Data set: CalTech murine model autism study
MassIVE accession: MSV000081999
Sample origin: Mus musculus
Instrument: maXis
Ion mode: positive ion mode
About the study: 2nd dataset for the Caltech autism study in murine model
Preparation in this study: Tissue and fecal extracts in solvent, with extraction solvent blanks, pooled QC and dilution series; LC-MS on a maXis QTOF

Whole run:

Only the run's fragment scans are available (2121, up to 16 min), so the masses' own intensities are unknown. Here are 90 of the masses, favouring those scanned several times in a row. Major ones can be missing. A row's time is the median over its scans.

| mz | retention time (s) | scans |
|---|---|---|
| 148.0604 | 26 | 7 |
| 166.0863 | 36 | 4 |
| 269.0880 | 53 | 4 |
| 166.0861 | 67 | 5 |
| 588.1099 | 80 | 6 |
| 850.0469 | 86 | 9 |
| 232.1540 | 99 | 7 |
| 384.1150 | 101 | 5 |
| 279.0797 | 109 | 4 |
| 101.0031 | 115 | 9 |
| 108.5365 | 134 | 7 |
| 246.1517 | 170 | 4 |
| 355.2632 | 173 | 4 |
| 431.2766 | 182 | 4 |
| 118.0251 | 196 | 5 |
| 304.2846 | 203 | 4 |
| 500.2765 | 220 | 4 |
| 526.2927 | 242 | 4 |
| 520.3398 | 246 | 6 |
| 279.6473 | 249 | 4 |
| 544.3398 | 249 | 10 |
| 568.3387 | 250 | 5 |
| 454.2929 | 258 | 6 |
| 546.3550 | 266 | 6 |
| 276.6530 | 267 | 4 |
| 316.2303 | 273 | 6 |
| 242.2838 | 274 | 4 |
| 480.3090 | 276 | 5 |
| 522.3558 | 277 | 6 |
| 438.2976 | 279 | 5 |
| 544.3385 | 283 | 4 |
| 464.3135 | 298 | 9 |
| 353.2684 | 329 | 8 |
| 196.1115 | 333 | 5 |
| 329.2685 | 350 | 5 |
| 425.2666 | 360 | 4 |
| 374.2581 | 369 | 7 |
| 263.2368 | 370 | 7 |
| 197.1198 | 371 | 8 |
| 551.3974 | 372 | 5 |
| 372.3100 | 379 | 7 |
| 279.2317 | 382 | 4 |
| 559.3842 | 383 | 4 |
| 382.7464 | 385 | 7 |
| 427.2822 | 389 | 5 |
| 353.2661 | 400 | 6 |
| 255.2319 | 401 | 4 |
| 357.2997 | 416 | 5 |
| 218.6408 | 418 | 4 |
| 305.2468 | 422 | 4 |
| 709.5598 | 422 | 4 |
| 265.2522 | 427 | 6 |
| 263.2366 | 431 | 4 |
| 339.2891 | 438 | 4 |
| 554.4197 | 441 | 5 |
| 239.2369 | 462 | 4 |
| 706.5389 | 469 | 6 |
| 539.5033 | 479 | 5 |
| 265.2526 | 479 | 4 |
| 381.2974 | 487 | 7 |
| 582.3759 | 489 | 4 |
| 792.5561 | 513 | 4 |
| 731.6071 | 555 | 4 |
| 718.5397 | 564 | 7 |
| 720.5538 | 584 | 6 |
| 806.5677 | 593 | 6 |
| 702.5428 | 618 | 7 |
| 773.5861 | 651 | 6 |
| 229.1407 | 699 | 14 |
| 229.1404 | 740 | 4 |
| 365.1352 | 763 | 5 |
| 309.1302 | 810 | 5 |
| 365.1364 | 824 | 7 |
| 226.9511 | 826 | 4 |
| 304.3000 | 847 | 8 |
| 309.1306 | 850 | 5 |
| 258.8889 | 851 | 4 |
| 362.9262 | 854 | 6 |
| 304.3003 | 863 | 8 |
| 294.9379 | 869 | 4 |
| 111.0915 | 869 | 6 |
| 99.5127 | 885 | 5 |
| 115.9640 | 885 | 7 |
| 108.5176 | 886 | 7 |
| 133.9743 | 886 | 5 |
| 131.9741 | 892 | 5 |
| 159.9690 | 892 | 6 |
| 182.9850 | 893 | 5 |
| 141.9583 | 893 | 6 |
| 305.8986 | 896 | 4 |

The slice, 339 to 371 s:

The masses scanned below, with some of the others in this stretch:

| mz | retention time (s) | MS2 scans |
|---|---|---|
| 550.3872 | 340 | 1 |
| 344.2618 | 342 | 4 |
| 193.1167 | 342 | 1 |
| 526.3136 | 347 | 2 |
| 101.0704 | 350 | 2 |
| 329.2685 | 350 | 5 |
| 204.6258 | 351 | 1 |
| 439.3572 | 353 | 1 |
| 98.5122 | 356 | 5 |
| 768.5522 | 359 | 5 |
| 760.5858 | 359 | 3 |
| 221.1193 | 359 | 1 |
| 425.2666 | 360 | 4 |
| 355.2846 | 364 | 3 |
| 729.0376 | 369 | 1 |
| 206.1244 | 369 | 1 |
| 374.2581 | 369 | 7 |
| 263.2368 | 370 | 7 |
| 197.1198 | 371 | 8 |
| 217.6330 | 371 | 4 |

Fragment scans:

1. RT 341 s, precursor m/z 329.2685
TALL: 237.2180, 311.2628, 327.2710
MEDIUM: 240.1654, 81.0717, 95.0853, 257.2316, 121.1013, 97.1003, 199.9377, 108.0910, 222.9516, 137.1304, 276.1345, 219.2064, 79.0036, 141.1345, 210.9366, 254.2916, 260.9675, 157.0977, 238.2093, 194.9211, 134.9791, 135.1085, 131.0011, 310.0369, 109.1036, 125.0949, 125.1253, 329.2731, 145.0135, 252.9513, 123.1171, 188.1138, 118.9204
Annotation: Composition C19H37O4+; not identified further. Some main peaks are unassigned, so the spectrum may be mixed.

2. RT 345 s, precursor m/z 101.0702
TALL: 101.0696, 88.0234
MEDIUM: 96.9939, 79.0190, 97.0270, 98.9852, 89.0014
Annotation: Ion C4H9N2O+, likely [M+H]+ of C4H8N2O; structure open.

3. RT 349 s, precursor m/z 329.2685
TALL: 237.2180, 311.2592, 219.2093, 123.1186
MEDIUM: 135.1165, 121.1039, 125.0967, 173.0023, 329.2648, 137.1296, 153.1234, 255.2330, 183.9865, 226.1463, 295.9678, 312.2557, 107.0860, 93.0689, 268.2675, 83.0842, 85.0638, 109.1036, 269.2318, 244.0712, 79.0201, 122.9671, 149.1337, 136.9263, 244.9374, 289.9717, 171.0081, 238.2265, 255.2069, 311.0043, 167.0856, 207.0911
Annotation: Composition C19H37O4+; not identified further. Some main peaks are unassigned, so the spectrum may be mixed.

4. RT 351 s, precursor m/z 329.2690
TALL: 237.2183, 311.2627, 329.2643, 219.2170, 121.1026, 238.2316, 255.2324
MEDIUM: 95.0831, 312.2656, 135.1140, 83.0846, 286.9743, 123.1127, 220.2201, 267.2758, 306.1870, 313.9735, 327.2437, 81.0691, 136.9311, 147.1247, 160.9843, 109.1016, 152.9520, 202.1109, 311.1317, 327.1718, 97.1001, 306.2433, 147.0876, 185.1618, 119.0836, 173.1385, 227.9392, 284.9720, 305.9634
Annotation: Tentative composition C19H37O4+. A better scan would help confirm this. Some main peaks are unassigned, so the spectrum may be mixed.

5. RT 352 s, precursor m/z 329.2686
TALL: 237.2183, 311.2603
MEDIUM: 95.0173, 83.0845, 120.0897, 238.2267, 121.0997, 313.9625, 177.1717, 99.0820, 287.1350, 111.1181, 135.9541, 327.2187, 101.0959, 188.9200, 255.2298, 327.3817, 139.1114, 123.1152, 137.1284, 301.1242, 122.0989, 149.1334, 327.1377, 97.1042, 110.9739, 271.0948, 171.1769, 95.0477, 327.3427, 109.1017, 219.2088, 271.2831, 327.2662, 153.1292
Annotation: Composition C19H37O4+; not identified further. Some main peaks are unassigned, so the spectrum may be mixed.

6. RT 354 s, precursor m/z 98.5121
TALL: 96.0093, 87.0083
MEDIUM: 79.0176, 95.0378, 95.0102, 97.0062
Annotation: No formula scored well. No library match.

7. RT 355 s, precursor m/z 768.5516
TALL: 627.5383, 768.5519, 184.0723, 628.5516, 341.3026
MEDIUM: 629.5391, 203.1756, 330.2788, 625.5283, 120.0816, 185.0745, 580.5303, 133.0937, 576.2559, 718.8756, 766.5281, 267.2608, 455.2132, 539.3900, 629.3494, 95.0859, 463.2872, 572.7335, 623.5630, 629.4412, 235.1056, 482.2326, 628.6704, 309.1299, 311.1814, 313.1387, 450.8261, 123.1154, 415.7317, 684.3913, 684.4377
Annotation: Composition C43H79NO8P+; not identified further. Estimated probability 0.98. Likely class: Glycerophospholipids.
Annotated peaks:
95.0859 C7H11+
120.0816 C8H10N+
184.0723 C5H15NO4P+
309.1299 C23H17O+
311.1814 C24H23+
313.1387 C12H26O7P+
330.2788 C22H36NO+
341.3026 C21H41O3+
539.3900 C31H56O5P+
580.5303 C36H70NO4+ (loss of C7H9O4P)
623.5630 C39H75O5+ (loss of C4H4NO3P)
627.5383 C41H71O4+ (loss of C2H8NO4P)
768.5519 C43H79NO8P+ (precursor)

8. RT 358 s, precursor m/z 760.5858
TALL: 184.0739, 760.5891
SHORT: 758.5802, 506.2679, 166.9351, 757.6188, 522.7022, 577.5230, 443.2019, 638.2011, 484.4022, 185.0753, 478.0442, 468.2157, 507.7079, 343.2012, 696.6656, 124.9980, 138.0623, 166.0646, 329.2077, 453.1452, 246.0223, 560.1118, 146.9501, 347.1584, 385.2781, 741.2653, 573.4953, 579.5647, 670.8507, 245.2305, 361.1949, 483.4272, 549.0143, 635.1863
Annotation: PC 34:1, C42H82NO8P, [M+H]+; phosphatidylcholine by its class-specific fragments. Only the total of carbons and double bonds is known.
Annotated peaks:
184.0739 C5H15NO4P+
760.5891 C42H83NO8P+ (precursor)

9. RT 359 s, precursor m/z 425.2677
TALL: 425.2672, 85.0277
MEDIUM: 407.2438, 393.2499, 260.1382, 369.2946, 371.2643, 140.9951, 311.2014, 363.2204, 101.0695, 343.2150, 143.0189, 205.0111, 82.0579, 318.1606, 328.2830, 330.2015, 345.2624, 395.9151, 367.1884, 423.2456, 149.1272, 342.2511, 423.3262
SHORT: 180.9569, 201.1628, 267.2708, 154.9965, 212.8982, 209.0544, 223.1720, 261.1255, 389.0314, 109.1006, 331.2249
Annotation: Tentative composition C27H37O4+. A better scan would help confirm this.

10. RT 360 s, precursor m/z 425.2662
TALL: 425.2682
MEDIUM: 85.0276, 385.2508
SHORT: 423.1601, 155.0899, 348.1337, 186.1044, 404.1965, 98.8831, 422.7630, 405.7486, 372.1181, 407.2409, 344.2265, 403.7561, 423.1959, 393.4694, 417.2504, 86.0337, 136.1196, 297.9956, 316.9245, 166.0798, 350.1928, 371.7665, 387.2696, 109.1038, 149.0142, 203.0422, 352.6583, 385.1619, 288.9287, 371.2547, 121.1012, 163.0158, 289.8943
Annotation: Tentative composition C27H37O4+. A better scan would help confirm this.

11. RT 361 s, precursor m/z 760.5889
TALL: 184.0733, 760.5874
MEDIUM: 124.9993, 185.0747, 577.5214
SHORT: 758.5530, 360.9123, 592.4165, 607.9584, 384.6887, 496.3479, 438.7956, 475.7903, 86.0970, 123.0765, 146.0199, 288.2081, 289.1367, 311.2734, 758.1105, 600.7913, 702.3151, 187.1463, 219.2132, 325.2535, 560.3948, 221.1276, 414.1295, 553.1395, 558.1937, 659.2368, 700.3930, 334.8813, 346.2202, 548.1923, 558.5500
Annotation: Ion C42H83NO8P+, likely [M+H]+ of C42H82NO8P; structure open. Estimated probability 0.92. Likely class: Glycerophospholipids.
Annotated peaks:
124.9993 C2H6O4P+
184.0733 C5H15NO4P+
577.5214 C37H69O4+ (loss of C5H14NO4P)
760.5874 C42H83NO8P+ (precursor)

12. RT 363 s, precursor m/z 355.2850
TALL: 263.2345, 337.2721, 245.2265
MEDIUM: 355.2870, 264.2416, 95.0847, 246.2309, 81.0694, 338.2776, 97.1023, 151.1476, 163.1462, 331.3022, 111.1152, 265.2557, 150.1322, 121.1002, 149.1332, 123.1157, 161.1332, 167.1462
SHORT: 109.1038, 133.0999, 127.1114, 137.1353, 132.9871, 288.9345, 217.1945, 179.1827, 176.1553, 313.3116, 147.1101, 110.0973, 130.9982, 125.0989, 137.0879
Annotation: Composition C21H39O4+; not identified further. Estimated probability 1.00. Likely class: Fatty Acyls.
Annotated peaks:
81.0694 C6H9+
95.0847 C7H11+
97.1023 C7H13+
121.1002 C9H13+
123.1157 C9H15+
127.1114 C8H15O+
149.1332 C11H17+
151.1476 C11H19+
161.1332 C12H17+
245.2265 C18H29+
337.2721 C21H37O3+ (loss of H2O)
355.2870 C21H39O4+ (precursor)

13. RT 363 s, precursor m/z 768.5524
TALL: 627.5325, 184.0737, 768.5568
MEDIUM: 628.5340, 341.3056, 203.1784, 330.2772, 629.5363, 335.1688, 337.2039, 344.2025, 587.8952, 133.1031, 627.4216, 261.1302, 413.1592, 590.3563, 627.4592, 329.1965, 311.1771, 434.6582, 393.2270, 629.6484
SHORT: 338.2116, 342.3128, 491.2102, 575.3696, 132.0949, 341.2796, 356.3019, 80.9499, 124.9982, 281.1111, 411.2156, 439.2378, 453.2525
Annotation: Composition C43H79NO8P+; not identified further. Estimated probability 0.98. Likely class: Glycerophospholipids.
Annotated peaks:
184.0737 C5H15NO4P+
203.1784 C15H23+
330.2772 C22H36NO+
341.3056 C21H41O3+
344.2025 C24H26NO+
575.3696 C30H56O8P+ (loss of C13H23N)
627.5325 C41H71O4+ (loss of C2H8NO4P)
768.5568 C43H79NO8P+ (precursor)

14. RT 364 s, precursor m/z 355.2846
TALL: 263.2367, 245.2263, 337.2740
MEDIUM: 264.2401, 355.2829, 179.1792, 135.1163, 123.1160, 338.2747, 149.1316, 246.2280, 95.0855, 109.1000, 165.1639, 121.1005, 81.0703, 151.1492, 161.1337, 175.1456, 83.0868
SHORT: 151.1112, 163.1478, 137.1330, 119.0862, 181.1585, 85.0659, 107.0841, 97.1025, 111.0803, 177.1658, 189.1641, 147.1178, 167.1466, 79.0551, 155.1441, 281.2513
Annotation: Lipid MG 18:2 (C21H38O4, [M+H]+), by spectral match. Compound class: monoacylglycerol.
Annotated peaks:
79.0551 C6H7+
81.0703 C6H9+
83.0868 C6H11+
95.0855 C7H11+
97.1025 C7H13+
109.1000 C8H13+
111.0803 C7H11O+
119.0862 C9H11+
121.1005 C9H13+
123.1160 C9H15+
135.1163 C10H15+
137.1330 C10H17+
147.1178 C11H15+
149.1316 C11H17+
151.1112 C10H15O+
151.1492 C11H19+
155.1441 C10H19O+
161.1337 C12H17+
163.1478 C12H19+ (loss of C9H20O4)
165.1639 C12H21+ (loss of C9H18O4)
179.1792 C13H23+ (loss of C8H16O4)
181.1585 C12H21O+ (loss of C9H18O3)
189.1641 C14H21+
245.2263 C18H29+
263.2367 C18H31O+ (loss of C3H8O3)
337.2740 C21H37O3+ (loss of H2O)
355.2829 C21H39O4+ (precursor)

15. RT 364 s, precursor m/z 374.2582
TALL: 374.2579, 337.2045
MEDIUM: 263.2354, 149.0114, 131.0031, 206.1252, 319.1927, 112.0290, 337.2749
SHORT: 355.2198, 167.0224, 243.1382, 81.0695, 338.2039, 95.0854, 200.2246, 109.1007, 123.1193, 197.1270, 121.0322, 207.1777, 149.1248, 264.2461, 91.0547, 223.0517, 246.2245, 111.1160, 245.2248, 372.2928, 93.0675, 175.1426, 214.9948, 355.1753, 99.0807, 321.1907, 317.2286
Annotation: Low-mass fragments fit 111.1160 C8H15+, 95.0854 C7H11+, 91.0547 C7H7+, 81.0695 C6H9+. No formula scored well. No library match.

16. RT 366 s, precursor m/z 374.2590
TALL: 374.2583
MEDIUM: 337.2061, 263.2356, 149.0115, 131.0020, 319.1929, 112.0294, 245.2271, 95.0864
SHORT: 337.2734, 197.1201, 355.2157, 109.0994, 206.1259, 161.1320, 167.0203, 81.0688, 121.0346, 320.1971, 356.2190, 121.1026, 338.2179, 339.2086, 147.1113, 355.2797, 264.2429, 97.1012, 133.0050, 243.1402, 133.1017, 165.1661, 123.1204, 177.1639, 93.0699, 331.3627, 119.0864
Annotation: Low-mass fragments fit 133.1017 C10H13+, 119.0864 C9H11+, 97.1012 C7H13+, 95.0864 C7H11+, 93.0699 C7H9+. No formula scored well. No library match.

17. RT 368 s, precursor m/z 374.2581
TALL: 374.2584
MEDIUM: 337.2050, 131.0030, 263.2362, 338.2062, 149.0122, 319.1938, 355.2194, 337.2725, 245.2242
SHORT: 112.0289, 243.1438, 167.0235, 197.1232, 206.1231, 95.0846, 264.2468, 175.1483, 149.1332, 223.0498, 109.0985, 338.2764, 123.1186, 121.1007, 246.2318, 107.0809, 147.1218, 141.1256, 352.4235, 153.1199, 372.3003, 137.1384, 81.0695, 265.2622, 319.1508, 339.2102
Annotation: Low-mass fragments fit 149.1332 C11H17+, 107.0809 C3H11N2O2+. No formula scored well. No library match.

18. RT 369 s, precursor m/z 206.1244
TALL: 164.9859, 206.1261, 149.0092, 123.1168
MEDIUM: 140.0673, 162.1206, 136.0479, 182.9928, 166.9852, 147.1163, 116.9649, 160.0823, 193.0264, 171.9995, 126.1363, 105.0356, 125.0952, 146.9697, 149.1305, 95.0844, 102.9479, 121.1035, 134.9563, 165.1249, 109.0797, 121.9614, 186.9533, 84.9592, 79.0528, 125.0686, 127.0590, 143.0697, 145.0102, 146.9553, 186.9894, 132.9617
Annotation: Precursor loses C2H6O to 160.0823. No formula scored well. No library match.

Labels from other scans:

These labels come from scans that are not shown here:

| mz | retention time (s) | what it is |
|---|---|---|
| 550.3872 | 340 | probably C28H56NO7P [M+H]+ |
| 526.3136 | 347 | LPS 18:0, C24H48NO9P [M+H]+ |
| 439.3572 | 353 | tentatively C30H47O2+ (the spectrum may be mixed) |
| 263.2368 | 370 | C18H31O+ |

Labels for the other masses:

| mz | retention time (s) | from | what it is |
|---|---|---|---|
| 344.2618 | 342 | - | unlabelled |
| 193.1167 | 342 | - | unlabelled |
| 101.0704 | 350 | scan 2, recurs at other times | probably C4H8N2O [M+H]+ (perhaps background, or a peak's tail) |
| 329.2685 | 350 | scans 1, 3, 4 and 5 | probably C19H37O4+ (the spectrum may be mixed) |
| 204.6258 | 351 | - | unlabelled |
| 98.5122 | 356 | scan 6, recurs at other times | unlabelled (perhaps background, or a peak's tail) |
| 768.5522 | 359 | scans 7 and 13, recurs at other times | C43H79NO8P+ (perhaps background, or a peak's tail) |
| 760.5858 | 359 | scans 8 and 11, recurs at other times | PC 34:1, C42H82NO8P [M+H]+ (perhaps background, or a peak's tail) |
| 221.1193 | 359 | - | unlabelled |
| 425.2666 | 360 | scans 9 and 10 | tentatively C27H37O4+ |
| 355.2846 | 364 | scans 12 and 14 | putatively MG 18:2, C21H38O4 [M+H]+ |
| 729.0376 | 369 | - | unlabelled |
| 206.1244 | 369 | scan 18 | unlabelled |
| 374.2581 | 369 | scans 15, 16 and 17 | unlabelled |
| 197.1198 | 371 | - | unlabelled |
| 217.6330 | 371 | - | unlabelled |